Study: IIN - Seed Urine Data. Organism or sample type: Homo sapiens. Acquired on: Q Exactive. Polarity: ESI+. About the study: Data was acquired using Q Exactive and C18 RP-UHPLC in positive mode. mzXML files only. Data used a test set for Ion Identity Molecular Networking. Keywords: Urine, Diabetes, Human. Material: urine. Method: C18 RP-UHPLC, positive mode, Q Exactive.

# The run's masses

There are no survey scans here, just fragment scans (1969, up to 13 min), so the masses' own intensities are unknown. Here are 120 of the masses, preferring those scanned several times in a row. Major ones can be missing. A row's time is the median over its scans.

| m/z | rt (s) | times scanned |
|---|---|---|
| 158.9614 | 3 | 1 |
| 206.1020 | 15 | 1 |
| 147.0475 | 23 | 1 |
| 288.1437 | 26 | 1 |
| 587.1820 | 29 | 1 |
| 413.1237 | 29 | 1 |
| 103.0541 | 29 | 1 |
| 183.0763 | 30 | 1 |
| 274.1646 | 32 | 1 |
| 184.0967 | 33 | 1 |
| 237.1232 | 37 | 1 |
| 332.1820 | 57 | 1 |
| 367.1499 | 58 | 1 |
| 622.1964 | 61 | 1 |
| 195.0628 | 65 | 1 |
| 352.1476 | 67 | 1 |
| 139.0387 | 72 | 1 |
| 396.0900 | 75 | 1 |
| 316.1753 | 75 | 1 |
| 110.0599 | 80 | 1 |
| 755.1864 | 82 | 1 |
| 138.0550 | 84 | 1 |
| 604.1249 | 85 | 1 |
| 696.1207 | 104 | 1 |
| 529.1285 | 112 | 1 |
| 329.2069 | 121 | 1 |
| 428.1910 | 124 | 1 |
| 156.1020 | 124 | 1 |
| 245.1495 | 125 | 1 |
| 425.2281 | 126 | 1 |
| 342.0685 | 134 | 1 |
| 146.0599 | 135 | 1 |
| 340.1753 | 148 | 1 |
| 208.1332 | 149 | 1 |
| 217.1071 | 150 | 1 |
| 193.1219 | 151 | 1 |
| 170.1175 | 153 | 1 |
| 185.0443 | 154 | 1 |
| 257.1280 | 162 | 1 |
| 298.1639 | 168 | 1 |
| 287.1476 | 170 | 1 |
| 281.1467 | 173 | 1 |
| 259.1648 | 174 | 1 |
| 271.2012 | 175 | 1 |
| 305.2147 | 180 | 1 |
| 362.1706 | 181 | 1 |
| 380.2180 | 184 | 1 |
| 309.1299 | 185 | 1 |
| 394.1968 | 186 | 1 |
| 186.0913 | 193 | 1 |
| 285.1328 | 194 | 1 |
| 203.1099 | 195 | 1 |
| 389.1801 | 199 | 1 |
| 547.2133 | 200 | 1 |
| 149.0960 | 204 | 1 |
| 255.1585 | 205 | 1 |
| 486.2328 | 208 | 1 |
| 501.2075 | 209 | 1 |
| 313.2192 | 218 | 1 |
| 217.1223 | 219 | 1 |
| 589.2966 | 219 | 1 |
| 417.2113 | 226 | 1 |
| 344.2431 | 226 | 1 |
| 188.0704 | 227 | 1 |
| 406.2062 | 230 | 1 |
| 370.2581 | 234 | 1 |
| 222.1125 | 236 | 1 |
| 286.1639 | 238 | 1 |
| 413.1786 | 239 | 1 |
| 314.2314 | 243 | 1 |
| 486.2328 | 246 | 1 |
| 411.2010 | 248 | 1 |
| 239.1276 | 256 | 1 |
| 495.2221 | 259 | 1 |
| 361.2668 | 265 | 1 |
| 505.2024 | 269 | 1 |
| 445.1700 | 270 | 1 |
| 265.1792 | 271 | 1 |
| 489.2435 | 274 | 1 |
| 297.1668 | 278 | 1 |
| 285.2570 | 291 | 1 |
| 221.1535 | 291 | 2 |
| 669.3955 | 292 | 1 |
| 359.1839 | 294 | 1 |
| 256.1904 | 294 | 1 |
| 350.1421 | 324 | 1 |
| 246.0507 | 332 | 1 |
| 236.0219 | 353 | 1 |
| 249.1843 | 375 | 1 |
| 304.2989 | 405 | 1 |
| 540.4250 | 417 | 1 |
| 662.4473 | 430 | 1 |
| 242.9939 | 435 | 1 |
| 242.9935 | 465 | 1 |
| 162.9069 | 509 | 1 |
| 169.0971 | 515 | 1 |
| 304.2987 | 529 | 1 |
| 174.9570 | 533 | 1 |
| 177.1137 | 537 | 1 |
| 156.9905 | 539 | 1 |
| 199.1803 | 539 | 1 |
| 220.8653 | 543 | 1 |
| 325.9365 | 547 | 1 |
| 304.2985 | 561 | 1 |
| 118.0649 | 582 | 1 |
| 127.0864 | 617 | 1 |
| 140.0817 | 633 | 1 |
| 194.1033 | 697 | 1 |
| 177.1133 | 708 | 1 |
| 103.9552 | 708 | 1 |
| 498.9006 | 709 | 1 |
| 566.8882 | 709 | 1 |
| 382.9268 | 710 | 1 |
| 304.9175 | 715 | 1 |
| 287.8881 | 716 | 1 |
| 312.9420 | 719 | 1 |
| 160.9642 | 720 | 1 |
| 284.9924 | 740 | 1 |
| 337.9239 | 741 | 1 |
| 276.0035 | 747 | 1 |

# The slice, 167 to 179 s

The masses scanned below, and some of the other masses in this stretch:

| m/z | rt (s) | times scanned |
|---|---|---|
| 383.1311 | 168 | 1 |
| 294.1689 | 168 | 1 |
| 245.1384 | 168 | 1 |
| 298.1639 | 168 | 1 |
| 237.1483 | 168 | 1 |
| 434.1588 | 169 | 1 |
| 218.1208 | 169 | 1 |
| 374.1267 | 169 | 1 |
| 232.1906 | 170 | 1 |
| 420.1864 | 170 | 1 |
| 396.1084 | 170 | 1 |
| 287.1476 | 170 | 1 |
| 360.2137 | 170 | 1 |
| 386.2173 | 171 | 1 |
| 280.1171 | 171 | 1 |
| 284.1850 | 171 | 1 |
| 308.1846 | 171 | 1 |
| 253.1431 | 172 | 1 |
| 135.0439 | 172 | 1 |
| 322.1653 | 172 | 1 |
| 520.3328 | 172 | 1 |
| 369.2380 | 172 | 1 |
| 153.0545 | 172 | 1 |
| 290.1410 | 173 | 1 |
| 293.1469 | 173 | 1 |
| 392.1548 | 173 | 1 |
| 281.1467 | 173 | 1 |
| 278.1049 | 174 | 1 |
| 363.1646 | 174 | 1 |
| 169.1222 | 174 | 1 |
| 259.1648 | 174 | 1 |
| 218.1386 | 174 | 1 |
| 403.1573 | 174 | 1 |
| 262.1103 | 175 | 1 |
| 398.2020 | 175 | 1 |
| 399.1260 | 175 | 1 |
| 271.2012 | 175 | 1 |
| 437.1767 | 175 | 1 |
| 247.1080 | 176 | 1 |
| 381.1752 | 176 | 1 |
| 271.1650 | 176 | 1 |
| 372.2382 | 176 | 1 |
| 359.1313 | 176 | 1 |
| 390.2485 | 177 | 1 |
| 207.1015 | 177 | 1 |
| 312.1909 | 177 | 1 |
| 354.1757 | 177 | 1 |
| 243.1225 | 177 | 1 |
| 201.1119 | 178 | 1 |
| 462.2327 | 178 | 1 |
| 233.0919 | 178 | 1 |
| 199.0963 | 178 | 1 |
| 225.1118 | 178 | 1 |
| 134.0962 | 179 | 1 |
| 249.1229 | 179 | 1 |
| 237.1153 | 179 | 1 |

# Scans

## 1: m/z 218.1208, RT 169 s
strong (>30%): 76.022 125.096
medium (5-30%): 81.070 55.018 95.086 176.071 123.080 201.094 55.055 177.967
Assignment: Ion C10H20NO2S+, likely [M+H]+ of C10H19NO2S; structure open. Confidence 0.73.
Peak formulas, by exact mass:
  55.018 C3H3O+
  55.055 C4H7+
  76.022 C2H6NS+
  81.070 C6H9+
  95.086 C7H11+
  123.080 C8H11O+
  125.096 C8H13O+ loss of C2H7NOS
  201.094 C10H17O2S+ loss of NH3

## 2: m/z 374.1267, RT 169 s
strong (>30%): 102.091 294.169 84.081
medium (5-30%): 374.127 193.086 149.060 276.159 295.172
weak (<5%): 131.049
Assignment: Ion C16H24NO7S+, likely [M+H]+ of C16H23NO7S; structure open. Confidence 0.94.
Peak formulas, by exact mass:
  84.081 C5H10N+
  102.091 C5H12NO+
  131.049 C9H7O+
  149.060 C9H9O2+
  193.086 C11H13O3+
  276.159 C16H22NO3+ loss of H2O4S
  294.169 C16H24NO4+ loss of SO3
  374.127 C16H24NO7S+ (precursor)
Structure candidates for C16H23NO7S [M+H]+, most likely first:
  O=C(CCCCc1ccc(O)c(OS(=O)(=O)O)c1)N1CCC(O)CC1 (0.46)
  O=C(CCCCc1ccc(O)c(OS(=O)(=O)O)c1)N1CCCC(O)C1 (in silico) (0.03)
  not listed (0.51)

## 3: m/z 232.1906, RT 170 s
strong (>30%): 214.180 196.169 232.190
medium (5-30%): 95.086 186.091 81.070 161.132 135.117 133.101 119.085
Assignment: Ion C12H26NO3+, likely [M+H]+ of C12H25NO3; structure open. Confidence 0.81.
Peak formulas, by exact mass:
  81.070 C6H9+
  95.086 C7H11+
  119.085 C9H11+
  133.101 C10H13+
  135.117 C10H15+
  161.132 C12H17+
  196.169 C12H22NO+ loss of 2 H2O
  214.180 C12H24NO2+ loss of H2O
  232.190 C12H26NO3+ (precursor)

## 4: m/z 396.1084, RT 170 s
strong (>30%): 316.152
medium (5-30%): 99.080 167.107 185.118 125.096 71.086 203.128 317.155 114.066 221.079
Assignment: Appears at about the same time as scan 2, and the two masses fit one molecule, C16H23NO7S, as [M+H]+ there and [M+Na]+ here. That would make the ion C16H23NNaO7S+.
Peak formulas, by exact mass:
  71.086 C5H11+
  99.080 C6H11O+
  125.096 C8H13O+
  167.107 C10H15O2+
  185.118 C10H17O3+
  203.128 C10H19O4+
  221.079 C10H14NaO4+
  316.152 C16H23NNaO4+ loss of SO3

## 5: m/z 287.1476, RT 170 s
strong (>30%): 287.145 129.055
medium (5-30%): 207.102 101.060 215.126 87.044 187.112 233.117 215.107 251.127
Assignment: Ion C12H24NaO6+, likely [M+Na]+ of C12H24O6; structure open. A better scan would help confirm this. Confidence 0.79.
Peak formulas, by exact mass:
  87.044 C4H7O2+
  101.060 C5H9O2+
  129.055 C6H9O3+
  215.126 C9H20NaO4+ loss of C3H4O2
  287.145 C12H24NaO6+ (precursor)
Structure candidates for C12H24O6 [M+Na]+, most likely first:
  3-[2-[2-(2-propoxyethoxy)ethoxy]ethoxy]propanoic acid, CCCOCCOCCOCCOCCC(=O)O (0.08)
  2-hexoxy-6-(hydroxymethyl)oxane-3,4,5-triol, CCCCCCOC1OC(CO)C(O)C(O)C1O (0.03)
  not listed (0.89)

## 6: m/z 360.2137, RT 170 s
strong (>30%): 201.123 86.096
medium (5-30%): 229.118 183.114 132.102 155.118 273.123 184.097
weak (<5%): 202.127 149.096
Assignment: Tentatively Asp-Ile-Ile, CCC(C)C(NC(=O)C(NC(=O)C(N)CC(=O)O)C(C)CC)C(=O)O or a related isomer (C16H29N3O6, [M+H]+). Confidence 0.51.
Peak formulas, by exact mass:
  86.096 C5H12N+
  132.102 C6H14NO2+
  149.096 C10H13O+
  155.118 C8H15N2O+
  183.114 C9H15N2O2+
  184.097 C9H14NO3+
  201.123 C9H17N2O3+
  229.118 C10H17N2O4+

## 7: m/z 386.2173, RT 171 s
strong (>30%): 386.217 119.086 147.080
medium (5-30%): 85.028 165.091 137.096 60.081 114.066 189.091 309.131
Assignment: Ion C19H32NO7+, likely [M+H]+ of C19H31NO7; structure open. Confidence 0.90. Likely class: Fatty Acyls.
Peak formulas, by exact mass:
  60.081 C3H10N+
  85.028 C4H5O2+
  119.086 C9H11+
  137.096 C9H13O+
  147.080 C10H11O+
  165.091 C10H13O2+
  189.091 C12H13O2+
  386.217 C19H32NO7+ (precursor)

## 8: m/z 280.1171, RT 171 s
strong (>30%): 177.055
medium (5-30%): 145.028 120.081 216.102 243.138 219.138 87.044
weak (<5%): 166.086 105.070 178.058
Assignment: Ion C14H18NO5+, likely [M+H]+ of C14H17NO5; structure open. Confidence 0.75.
Peak formulas, by exact mass:
  87.044 C4H7O2+
  105.070 C8H9+
  120.081 C8H10N+
  145.028 C9H5O2+
  166.086 C9H12NO2+
  177.055 C10H9O3+
  216.102 C13H14NO2+ loss of CH2O2 + H2O

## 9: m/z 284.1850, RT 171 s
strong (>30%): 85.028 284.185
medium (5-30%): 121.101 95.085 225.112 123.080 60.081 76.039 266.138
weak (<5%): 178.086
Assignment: Level 3: CAR 8:2 | C15H25NO4 | [M+H]+.
Peak formulas, by exact mass:
  60.081 C3H10N+
  76.039 C2H6NO2+
  85.028 C4H5O2+
  95.085 C7H11+
  121.101 C9H13+
  123.080 C8H11O+
  225.112 C12H17O4+ loss of C3H9N
  284.185 C15H26NO4+ (precursor)

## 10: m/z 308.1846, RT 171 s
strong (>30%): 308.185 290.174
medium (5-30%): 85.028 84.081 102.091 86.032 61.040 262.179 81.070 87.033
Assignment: Composition C17H26NO4+; not identified further. Confidence 0.96.
Peak formulas, by exact mass:
  81.070 C6H9+
  84.081 C5H10N+
  85.028 C4H5O2+
  102.091 C5H12NO+
  262.179 C16H24NO2+ loss of CH2O2
  290.174 C17H24NO3+ loss of H2O
  308.185 C17H26NO4+ (precursor)

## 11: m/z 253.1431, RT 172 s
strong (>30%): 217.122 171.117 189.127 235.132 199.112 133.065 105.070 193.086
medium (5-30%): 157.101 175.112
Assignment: Composition C14H21O4+; not identified further. Confidence 1.00.
Peak formulas, by exact mass:
  105.070 C8H9+
  133.065 C9H9O+
  157.101 C12H13+
  171.117 C13H15+
  175.112 C12H15O+ loss of C2H6O3
  189.127 C13H17O+ loss of CH2O2 + H2O
  193.086 C11H13O3+ loss of C3H8O
  199.112 C14H15O+ loss of 3 H2O
  217.122 C14H17O2+ loss of 2 H2O
  235.132 C14H19O3+ loss of H2O

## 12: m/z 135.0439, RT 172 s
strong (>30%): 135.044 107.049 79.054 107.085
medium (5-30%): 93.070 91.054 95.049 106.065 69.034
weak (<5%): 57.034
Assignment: Composition C8H7O2+; not identified further. Confidence 1.00.
Peak formulas, by exact mass:
  69.034 C4H5O+ loss of C4H2O
  79.054 C6H7+ loss of C2O2
  91.054 C7H7+ loss of CO2
  107.049 C7H7O+ loss of CO
  135.044 C8H7O2+ (precursor)

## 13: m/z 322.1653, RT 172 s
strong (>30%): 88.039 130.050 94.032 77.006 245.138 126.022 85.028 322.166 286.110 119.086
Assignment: Best ion formula, uncertain: C17H24NO5+. A better scan would help confirm this. Confidence 0.72.
Peak formulas, by exact mass:
  85.028 C4H5O2+
  88.039 C3H6NO2+
  119.086 C9H11+
  130.050 C5H8NO3+
  245.138 C12H21O5+ loss of C5H3N
  322.166 C17H24NO5+ (precursor)
Structure candidates for C17H24NO5 [M+H]+, most likely first:
  COc1ccc(C=CC(=O)OC(CC(=O)O)C[N+](C)(C)C)cc1 (0.17)
  not listed (0.83)

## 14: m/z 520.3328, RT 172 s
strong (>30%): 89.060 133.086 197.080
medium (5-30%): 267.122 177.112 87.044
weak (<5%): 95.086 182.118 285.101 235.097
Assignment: [M+NH4]+ of C22H46O12; best candidate, uncertain: undecaethylene glycol, OCCOCCOCCOCCOCCOCCOCCOCCOCCOCCOCCO. Confidence 0.59. Likely class: Organooxygen compounds.
Peak formulas, by exact mass:
  87.044 C4H7O2+
  89.060 C4H9O2+
  95.086 C7H11+
  133.086 C6H13O3+
  177.112 C8H17O4+
  182.118 C10H16NO2+
  197.080 C10H13O4+
  235.097 C13H15O4+
  267.122 C14H19O5+
Structure candidates for C22H46O12 [M+NH4]+, most likely first:
  undecaethylene glycol, OCCOCCOCCOCCOCCOCCOCCOCCOCCOCCOCCO (0.59)
  not listed (0.41)

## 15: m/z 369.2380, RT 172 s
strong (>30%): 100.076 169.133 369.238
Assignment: Best ion formula, uncertain: C19H33N2O5+. Confidence 0.90.
Peak formulas, by exact mass:
  100.076 C5H10NO+
  169.133 C9H17N2O+
  369.238 C19H33N2O5+ (precursor)

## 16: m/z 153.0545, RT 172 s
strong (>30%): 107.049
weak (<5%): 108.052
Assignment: Composition C8H9O3+; not identified further. Confidence 1.00.
Peak formulas, by exact mass:
  107.049 C7H7O+ loss of CH2O2

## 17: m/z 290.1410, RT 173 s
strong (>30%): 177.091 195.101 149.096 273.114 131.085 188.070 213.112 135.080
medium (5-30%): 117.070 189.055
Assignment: Mass differences fit NH3 to 273.114. Low-mass fragments fit 131.085 C10H11+, 117.070 C9H9+. Ranked ion formulas (unconfirmed): C13H24NO4S+, score 0.34. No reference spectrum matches.

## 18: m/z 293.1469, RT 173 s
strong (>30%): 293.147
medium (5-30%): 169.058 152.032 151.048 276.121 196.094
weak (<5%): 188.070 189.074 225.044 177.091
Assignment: Ion C13H22N2NaO4+, likely [M+Na]+ of C13H22N2O4; structure open. Confidence 0.96. Likely class: Carboxylic acids and derivatives.
Peak formulas, by exact mass:
  151.048 C5H8N2NaO2+
  152.032 C5H7NNaO3+
  169.058 C5H10N2NaO3+
  177.091 C11H13O2+
  188.070 C11H10NO2+
  196.094 C8H15NNaO3+ loss of C5H7NO
  276.121 C13H19NNaO4+ loss of NH3
  293.147 C13H22N2NaO4+ (precursor)

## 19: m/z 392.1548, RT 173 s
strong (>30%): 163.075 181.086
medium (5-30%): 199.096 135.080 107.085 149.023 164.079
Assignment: Ion C16H26NO10+, likely [M+NH4]+ of C16H22O10; structure open. Confidence 0.99.
Peak formulas, by exact mass:
  107.085 C8H11+
  135.080 C9H11O+
  149.023 C8H5O3+
  163.075 C10H11O2+
  181.086 C10H13O3+
  199.096 C10H15O4+
Structure candidates for C16H22O10 [M+NH4]+, most likely first:
  CC(=CC1C(C(=O)OC2OC(C(=O)O)C(O)C(O)C2O)C1(C)C)C(=O)O (0.13)
  not listed (0.87)

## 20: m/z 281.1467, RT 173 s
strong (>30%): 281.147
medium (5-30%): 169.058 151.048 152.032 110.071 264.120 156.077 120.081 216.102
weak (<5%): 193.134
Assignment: Likely Gln-C7:0, CCCCCCC(=O)NC(CCC(N)=O)C(=O)O or a close isomer (C12H22N2O4, [M+Na]+). Confidence 0.78.
Peak formulas, by exact mass:
  120.081 C8H10N+
  151.048 C5H8N2NaO2+
  152.032 C5H7NNaO3+
  169.058 C5H10N2NaO3+
  193.134 C11H17N2O+
  264.120 C12H19NNaO4+ loss of NH3
  281.147 C12H22N2NaO4+ (precursor)

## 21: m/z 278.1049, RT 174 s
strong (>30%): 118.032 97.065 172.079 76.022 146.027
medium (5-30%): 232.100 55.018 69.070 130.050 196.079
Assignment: Ion C11H20NO5S+, likely [M+H]+ of C11H19NO5S; structure open. Confidence 1.00. Likely class: Carboxylic acids and derivatives.
Peak formulas, by exact mass:
  55.018 C3H3O+
  69.070 C5H9+
  76.022 C2H6NS+
  97.065 C6H9O+
  118.032 C4H8NOS+
  130.050 C5H8NO3+
  146.027 C5H8NO2S+
  172.079 C8H14NOS+
  196.079 C10H14NOS+
  232.100 C10H18NO3S+ loss of CH2O2
Structure candidates for C11H19NO5S [M+H]+, most likely first:
  6-(2-acetamido-2-carboxyethyl)sulfanylhexanoic acid, CC(=O)NC(CSCCCCCC(=O)O)C(=O)O (0.12)
  CCCC(CC(=O)O)SCC(NC(C)=O)C(=O)O (in silico) (0.12)
  not listed (0.76)

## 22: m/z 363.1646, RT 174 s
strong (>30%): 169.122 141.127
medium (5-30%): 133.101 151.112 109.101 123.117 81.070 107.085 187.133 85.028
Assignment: Ion C16H27O9+, likely [M+H]+ of C16H26O9; structure open. Confidence 0.86.
Peak formulas, by exact mass:
  81.070 C6H9+
  85.028 C4H5O2+
  107.085 C8H11+
  109.101 C8H13+
  123.117 C9H15+
  133.101 C10H13+
  141.127 C9H17O+
  151.112 C10H15O+
  169.122 C10H17O2+
  187.133 C10H19O3+

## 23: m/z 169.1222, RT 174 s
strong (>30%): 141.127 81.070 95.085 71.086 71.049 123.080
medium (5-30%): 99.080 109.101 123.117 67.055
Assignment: Composition C10H17O2+; not identified further. Confidence 1.00.
Peak formulas, by exact mass:
  67.055 C5H7+
  71.049 C4H7O+ loss of C6H10O
  71.086 C5H11+ loss of C5H6O2
  81.070 C6H9+ loss of C4H8O2
  95.085 C7H11+ loss of C3H6O2
  99.080 C6H11O+ loss of C4H6O
  109.101 C8H13+ loss of C2H4O2
  123.080 C8H11O+ loss of C2H6O
  123.117 C9H15+ loss of CH2O2
  141.127 C9H17O+ loss of CO

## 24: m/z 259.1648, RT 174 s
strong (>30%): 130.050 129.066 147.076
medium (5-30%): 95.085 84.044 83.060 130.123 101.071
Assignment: Comes out with scan 20, and together they fit one molecule, C12H22N2O4, as [M+Na]+ there and [M+H]+ here. From this scan alone: Tentatively 4-methylhexanoylglutamine, CCC(C)CCC(=O)NC(CCC(N)=O)C(=O)O or a related isomer (C12H22N2O4, [M+H]+). Confidence 0.53. Likely class: Carboxylic acids and derivatives.
Peak formulas, by exact mass:
  83.060 C4H7N2+
  84.044 C4H6NO+
  95.085 C7H11+
  101.071 C4H9N2O+
  129.066 C5H9N2O2+
  130.050 C5H8NO3+
  130.123 C7H16NO+
  147.076 C5H11N2O3+

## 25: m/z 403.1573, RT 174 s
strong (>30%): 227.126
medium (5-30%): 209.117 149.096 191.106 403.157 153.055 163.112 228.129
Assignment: Best ion formula, uncertain: C16H28NaO10+. Confidence 0.56.
Peak formulas, by exact mass:
  149.096 C10H13O+
  153.055 C8H9O3+
  163.112 C11H15O+
  191.106 C12H15O2+
  209.117 C12H17O3+
  227.126 C10H20NaO4+
  403.157 C16H28NaO10+ (precursor)

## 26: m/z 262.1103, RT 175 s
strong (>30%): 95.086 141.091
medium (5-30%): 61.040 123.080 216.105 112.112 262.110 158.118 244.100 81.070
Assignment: Ion C11H20NO4S+, likely [M+H]+ of C11H19NO4S; structure open. Confidence 0.92. Likely class: Carboxylic acids and derivatives.
Peak formulas, by exact mass:
  81.070 C6H9+
  95.086 C7H11+
  112.112 C7H14N+
  123.080 C8H11O+
  141.091 C8H13O2+
  158.118 C8H16NO2+
  216.105 C10H18NO2S+ loss of CH2O2
  244.100 C11H18NO3S+ loss of H2O
  262.110 C11H20NO4S+ (precursor)

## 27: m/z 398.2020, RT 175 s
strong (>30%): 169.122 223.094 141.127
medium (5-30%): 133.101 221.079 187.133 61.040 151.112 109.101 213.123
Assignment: Ion C16H32NO10+, likely [M+NH4]+ of C16H28O10; structure open. Confidence 0.97.
Peak formulas, by exact mass:
  109.101 C8H13+
  133.101 C10H13+
  141.127 C9H17O+
  151.112 C10H15O+
  169.122 C10H17O2+
  187.133 C10H19O3+

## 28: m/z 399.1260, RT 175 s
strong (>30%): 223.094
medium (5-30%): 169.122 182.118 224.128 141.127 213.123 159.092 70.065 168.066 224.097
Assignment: Ion C16H24NaO10+, likely [M+Na]+ of C16H24O10; structure open. Confidence 0.81.
Peak formulas, by exact mass:
  141.127 C9H17O+
  169.122 C10H17O2+
  223.094 C10H16NaO4+

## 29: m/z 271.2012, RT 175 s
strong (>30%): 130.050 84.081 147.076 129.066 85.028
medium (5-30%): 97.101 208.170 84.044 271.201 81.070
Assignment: Best ion formula, uncertain: C14H27N2O3+. Confidence 0.51.
Peak formulas, by exact mass:
  81.070 C6H9+
  84.044 C4H6NO+
  84.081 C5H10N+
  85.028 C4H5O2+
  97.101 C7H13+
  129.066 C5H9N2O2+
  130.050 C5H8NO3+
  147.076 C5H11N2O3+
  208.170 C13H22NO+ loss of CH5NO2
  271.201 C14H27N2O3+ (precursor)

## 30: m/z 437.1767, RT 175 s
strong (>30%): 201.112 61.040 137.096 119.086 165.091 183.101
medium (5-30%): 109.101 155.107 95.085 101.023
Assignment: Ranked ion formulas (unconfirmed): C17H29N2O11+, score 0.59. Top candidate: [M+H]+ of C17H28N2O11. If C17H29N2O11+: assigned ions: 201.112 C10H17O4+, 183.101 C10H15O3+, 165.091 C10H13O2+, 155.107 C9H15O2+, 137.096 C9H13O+, 119.086 C9H11+, 109.101 C8H13+, 101.023 C4H5O3+, 95.085 C7H11+. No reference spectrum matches.

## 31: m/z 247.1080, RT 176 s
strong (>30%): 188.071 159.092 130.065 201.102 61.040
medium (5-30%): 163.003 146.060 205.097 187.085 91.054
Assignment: C13H14N2O3, [M+H]+: N-Acetyltryptophan or an isomer (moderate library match). CC(=O)NC(Cc1c[nH]c2ccccc12)C(=O)O.
Peak formulas, by exact mass:
  130.065 C9H8N+
  146.060 C9H8NO+
  159.092 C10H11N2+ loss of C3H4O3
  188.071 C11H10NO2+ loss of C2H5NO
  201.102 C12H13N2O+ loss of CH2O2
  205.097 C11H13N2O2+ loss of C2H2O

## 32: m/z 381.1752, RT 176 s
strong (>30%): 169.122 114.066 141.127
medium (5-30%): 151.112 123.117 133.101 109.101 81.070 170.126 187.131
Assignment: Appears at about the same time as scan 27, and together they fit one molecule, C16H28O10, as [M+NH4]+ there and [M+H]+ here. That would make the ion C16H29O10+.
Peak formulas, by exact mass:
  81.070 C6H9+
  109.101 C8H13+
  123.117 C9H15+
  133.101 C10H13+
  141.127 C9H17O+
  151.112 C10H15O+
  169.122 C10H17O2+

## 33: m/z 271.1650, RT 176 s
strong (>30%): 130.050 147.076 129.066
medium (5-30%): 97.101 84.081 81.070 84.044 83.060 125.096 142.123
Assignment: Comes out with scan 18, and together they fit one molecule, C13H22N2O4, as [M+Na]+ there and [M+H]+ here. C13H22N2O4, seen as [M+H]+: FA 8:1 amide of glutamine.
Peak formulas, by exact mass:
  81.070 C6H9+
  83.060 C4H7N2+
  84.044 C4H6NO+
  97.101 C7H13+
  125.096 C8H13O+
  129.066 C5H9N2O2+
  130.050 C5H8NO3+
  142.123 C8H16NO+
  147.076 C5H11N2O3+

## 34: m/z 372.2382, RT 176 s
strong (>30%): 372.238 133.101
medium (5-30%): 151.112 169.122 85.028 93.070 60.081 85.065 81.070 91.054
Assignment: Ion C19H34NO6+, likely [M+H]+ of C19H33NO6; structure open. A better scan would help confirm this. Confidence 0.78.
Peak formulas, by exact mass:
  60.081 C3H10N+
  81.070 C6H9+
  85.028 C4H5O2+
  85.065 C5H9O+
  91.054 C7H7+
  93.070 C7H9+
  133.101 C10H13+
  151.112 C10H15O+
  169.122 C10H17O2+
  372.238 C19H34NO6+ (precursor)

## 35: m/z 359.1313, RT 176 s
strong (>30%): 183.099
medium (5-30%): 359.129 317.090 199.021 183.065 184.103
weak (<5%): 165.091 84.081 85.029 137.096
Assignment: Ion C14H24NaO9+, likely [M+Na]+ of C14H24O9; structure open. Confidence 0.95.
Peak formulas, by exact mass:
  85.029 C4H5O2+
  137.096 C9H13O+
  165.091 C10H13O2+
  183.065 C9H11O4+
  183.099 C8H16NaO3+
  199.021 C6H8NaO6+
  359.129 C14H24NaO9+ (precursor)

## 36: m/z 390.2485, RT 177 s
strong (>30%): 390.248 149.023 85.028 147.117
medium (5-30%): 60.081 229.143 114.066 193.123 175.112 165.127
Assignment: Ion C19H36NO7+, likely [M+H]+ of C19H35NO7; structure open. Confidence 0.92.
Peak formulas, by exact mass:
  60.081 C3H10N+
  85.028 C4H5O2+
  147.117 C11H15+
  149.023 C8H5O3+
  165.127 C11H17O+
  175.112 C12H15O+
  193.123 C12H17O2+
  229.143 C12H21O4+
  390.248 C19H36NO7+ (precursor)

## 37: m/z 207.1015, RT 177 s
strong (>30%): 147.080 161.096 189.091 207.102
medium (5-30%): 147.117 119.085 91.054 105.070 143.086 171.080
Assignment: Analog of Terrecyclic Acid (C=C1C(=O)CC2C3CCC(C(=O)O)C12CC3(C)C); mass difference -42.0470, -C3H6. 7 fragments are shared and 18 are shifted. Formula C12H14O3, [M+H]+. The link is tentative.
Peak formulas, by exact mass:
  91.054 C7H7+
  105.070 C8H9+
  119.085 C9H11+ loss of C3H4O3
  143.086 C11H11+ loss of CH2O2 + H2O
  147.080 C10H11O+ loss of C2H4O2
  161.096 C11H13O+ loss of CH2O2
  171.080 C12H11O+ loss of 2 H2O
  189.091 C12H13O2+ loss of H2O
  207.102 C12H15O3+ (precursor)

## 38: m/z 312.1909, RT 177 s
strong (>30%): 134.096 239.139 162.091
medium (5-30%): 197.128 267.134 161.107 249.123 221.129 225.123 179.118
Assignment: Composition C15H26N3O4+; not identified further. Another ion of the same compound would help confirm this. Confidence 0.94.
Peak formulas, by exact mass:
  134.096 C9H12N+
  161.107 C10H13N2+
  162.091 C10H12NO+
  179.118 C10H15N2O+
  197.128 C10H17N2O2+
  221.129 C12H17N2O2+ loss of C3H9NO2
  225.123 C11H17N2O3+ loss of C4H9NO
  239.139 C12H19N2O3+ loss of C3H7NO
  249.123 C13H17N2O3+
  267.134 C13H19N2O4+ loss of C2H7N

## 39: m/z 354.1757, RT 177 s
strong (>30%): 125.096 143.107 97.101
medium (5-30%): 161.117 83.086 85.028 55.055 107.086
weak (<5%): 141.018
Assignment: Appears at about the same time as scan 35, and together they fit one molecule, C14H24O9, as [M+Na]+ there and [M+NH4]+ here. So this ion is probably C14H28NO9+.
Peak formulas, by exact mass:
  55.055 C4H7+
  83.086 C6H11+
  85.028 C4H5O2+
  97.101 C7H13+
  107.086 C8H11+
  125.096 C8H13O+
  141.018 C6H5O4+
  143.107 C8H15O2+
  161.117 C8H17O3+

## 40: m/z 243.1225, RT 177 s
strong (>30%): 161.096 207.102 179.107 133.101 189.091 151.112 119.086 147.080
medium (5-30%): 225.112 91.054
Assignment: Mass differences fit H2O to 225.112, 2 H2O to 207.102, 3 H2O to 189.091, CH2O2 + H2O to 179.107. Low-mass fragments fit 151.112 C10H15O+, 133.101 C10H13+, 119.086 C9H11+, 91.054 C7H7+. Often a marker: 91.054 (benzyl or tropylium); isomers are possible. No formula scored well. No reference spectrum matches.

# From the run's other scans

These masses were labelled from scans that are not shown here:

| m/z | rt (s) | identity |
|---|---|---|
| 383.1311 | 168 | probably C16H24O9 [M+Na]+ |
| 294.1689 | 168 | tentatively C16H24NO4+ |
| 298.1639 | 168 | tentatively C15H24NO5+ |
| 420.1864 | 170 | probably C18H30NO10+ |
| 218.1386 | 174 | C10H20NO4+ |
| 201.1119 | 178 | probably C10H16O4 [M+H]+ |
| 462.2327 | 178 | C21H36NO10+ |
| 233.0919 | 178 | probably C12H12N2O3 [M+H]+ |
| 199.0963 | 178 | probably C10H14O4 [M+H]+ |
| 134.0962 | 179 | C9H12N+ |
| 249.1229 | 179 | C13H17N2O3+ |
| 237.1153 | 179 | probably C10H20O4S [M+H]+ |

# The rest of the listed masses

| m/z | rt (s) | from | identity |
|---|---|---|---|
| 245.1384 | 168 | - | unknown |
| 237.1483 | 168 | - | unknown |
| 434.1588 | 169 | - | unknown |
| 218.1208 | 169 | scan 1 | probably C10H19NO2S [M+H]+ |
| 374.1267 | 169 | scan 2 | probably C16H23NO7S [M+H]+ |
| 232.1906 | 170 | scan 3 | probably C12H25NO3 [M+H]+ |
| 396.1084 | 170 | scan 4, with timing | probably [M+Na]+ of the molecule that gives 374.1267 (C16H23NO7S) |
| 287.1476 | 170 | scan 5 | probably C12H24O6 [M+Na]+ |
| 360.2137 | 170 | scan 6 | tentatively Asp-Ile-Ile or an isomer, C16H29N3O6 [M+H]+ |
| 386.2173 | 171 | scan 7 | probably C19H31NO7 [M+H]+ |
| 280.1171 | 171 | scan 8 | probably C14H17NO5 [M+H]+ |
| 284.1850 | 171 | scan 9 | CAR 8:2, C15H25NO4 [M+H]+ |
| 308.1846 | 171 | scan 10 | C17H26NO4+ |
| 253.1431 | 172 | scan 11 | C14H21O4+ |
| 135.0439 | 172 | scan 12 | C8H7O2+ |
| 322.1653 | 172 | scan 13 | tentatively C17H24NO5+ |
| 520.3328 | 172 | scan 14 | tentatively undecaethylene glycol, C22H46O12 [M+NH4]+, usually a lab contaminant |
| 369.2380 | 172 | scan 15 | tentatively C19H33N2O5+ |
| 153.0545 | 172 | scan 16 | C8H9O3+ |
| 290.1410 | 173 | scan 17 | unknown |
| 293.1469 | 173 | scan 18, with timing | probably [M+Na]+ of the molecule that gives 271.1650 (putatively FA 8:1 amide of glutamine) |
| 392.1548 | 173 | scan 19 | probably C16H22O10 [M+NH4]+ |
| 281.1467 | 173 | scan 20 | likely Gln-C7:0 or an isomer, C12H22N2O4 [M+Na]+ |
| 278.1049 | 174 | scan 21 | probably C11H19NO5S [M+H]+ |
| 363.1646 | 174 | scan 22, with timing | probably [M+H-H2O]+ of the molecule that gives 381.1752 (C16H28O10) |
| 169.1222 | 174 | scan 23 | C10H17O2+ |
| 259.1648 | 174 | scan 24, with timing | tentatively 4-methylhexanoylglutamine or an isomer, C12H22N2O4 [M+H]+, though it may just be [M+H]+ of the molecule that gives 281.1467 (likely Gln-C7:0 or an isomer) |
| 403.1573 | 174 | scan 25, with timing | probably [M+Na]+ of the molecule that gives 381.1752 (C16H28O10) |
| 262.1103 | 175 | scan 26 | probably C11H19NO4S [M+H]+ |
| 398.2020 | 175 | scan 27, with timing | probably [M+NH4]+ of the molecule that gives 381.1752 (C16H28O10) |
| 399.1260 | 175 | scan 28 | probably C16H24O10 [M+Na]+ |
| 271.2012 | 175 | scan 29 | tentatively C14H27N2O3+ |
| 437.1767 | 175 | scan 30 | unknown |
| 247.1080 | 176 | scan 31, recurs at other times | tentatively N-Acetyltryptophan or an isomer, C13H14N2O3 [M+H]+ (perhaps background, or a peak's tail) |
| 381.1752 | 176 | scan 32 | probably C16H28O10 [M+H]+ |
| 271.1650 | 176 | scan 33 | putatively FA 8:1 amide of glutamine, C13H22N2O4 [M+H]+ |
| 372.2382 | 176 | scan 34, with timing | probably [M+H-H2O]+ of the molecule that gives 390.2485 (C19H35NO7) |
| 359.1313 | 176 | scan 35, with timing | probably [M+Na]+ of the molecule that gives 354.1757 (C14H24O9) |
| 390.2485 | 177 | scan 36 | probably C19H35NO7 [M+H]+ |
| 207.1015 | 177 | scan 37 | probably C12H14O3 [M+H]+ |
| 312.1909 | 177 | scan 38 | probably C15H26N3O4+ |
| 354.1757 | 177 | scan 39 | probably C14H24O9 [M+NH4]+ |
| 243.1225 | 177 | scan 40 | unknown |
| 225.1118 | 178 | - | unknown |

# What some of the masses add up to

- At 169 s, 2 masses probably come from one molecule, C16H23NO7S: 374.1267 [M+H]+ and 396.1084 [M+Na]+.
- At 176 s, 4 masses probably come from one molecule, C16H28O10: 381.1752 [M+H]+, 403.1573 [M+Na]+, 398.2020 [M+NH4]+ and 363.1646 [M+H-H2O]+.
- At 176 s, 2 masses probably come from one molecule, putatively FA 8:1 amide of glutamine (C13H22N2O4): 271.1650 [M+H]+ and 293.1469 [M+Na]+.
- At 177 s, 2 masses probably come from one molecule, C19H35NO7: 390.2485 [M+H]+ and 372.2382 [M+H-H2O]+.
- At 177 s, 2 masses probably come from one molecule, C14H24O9: 354.1757 [M+NH4]+ and 359.1313 [M+Na]+.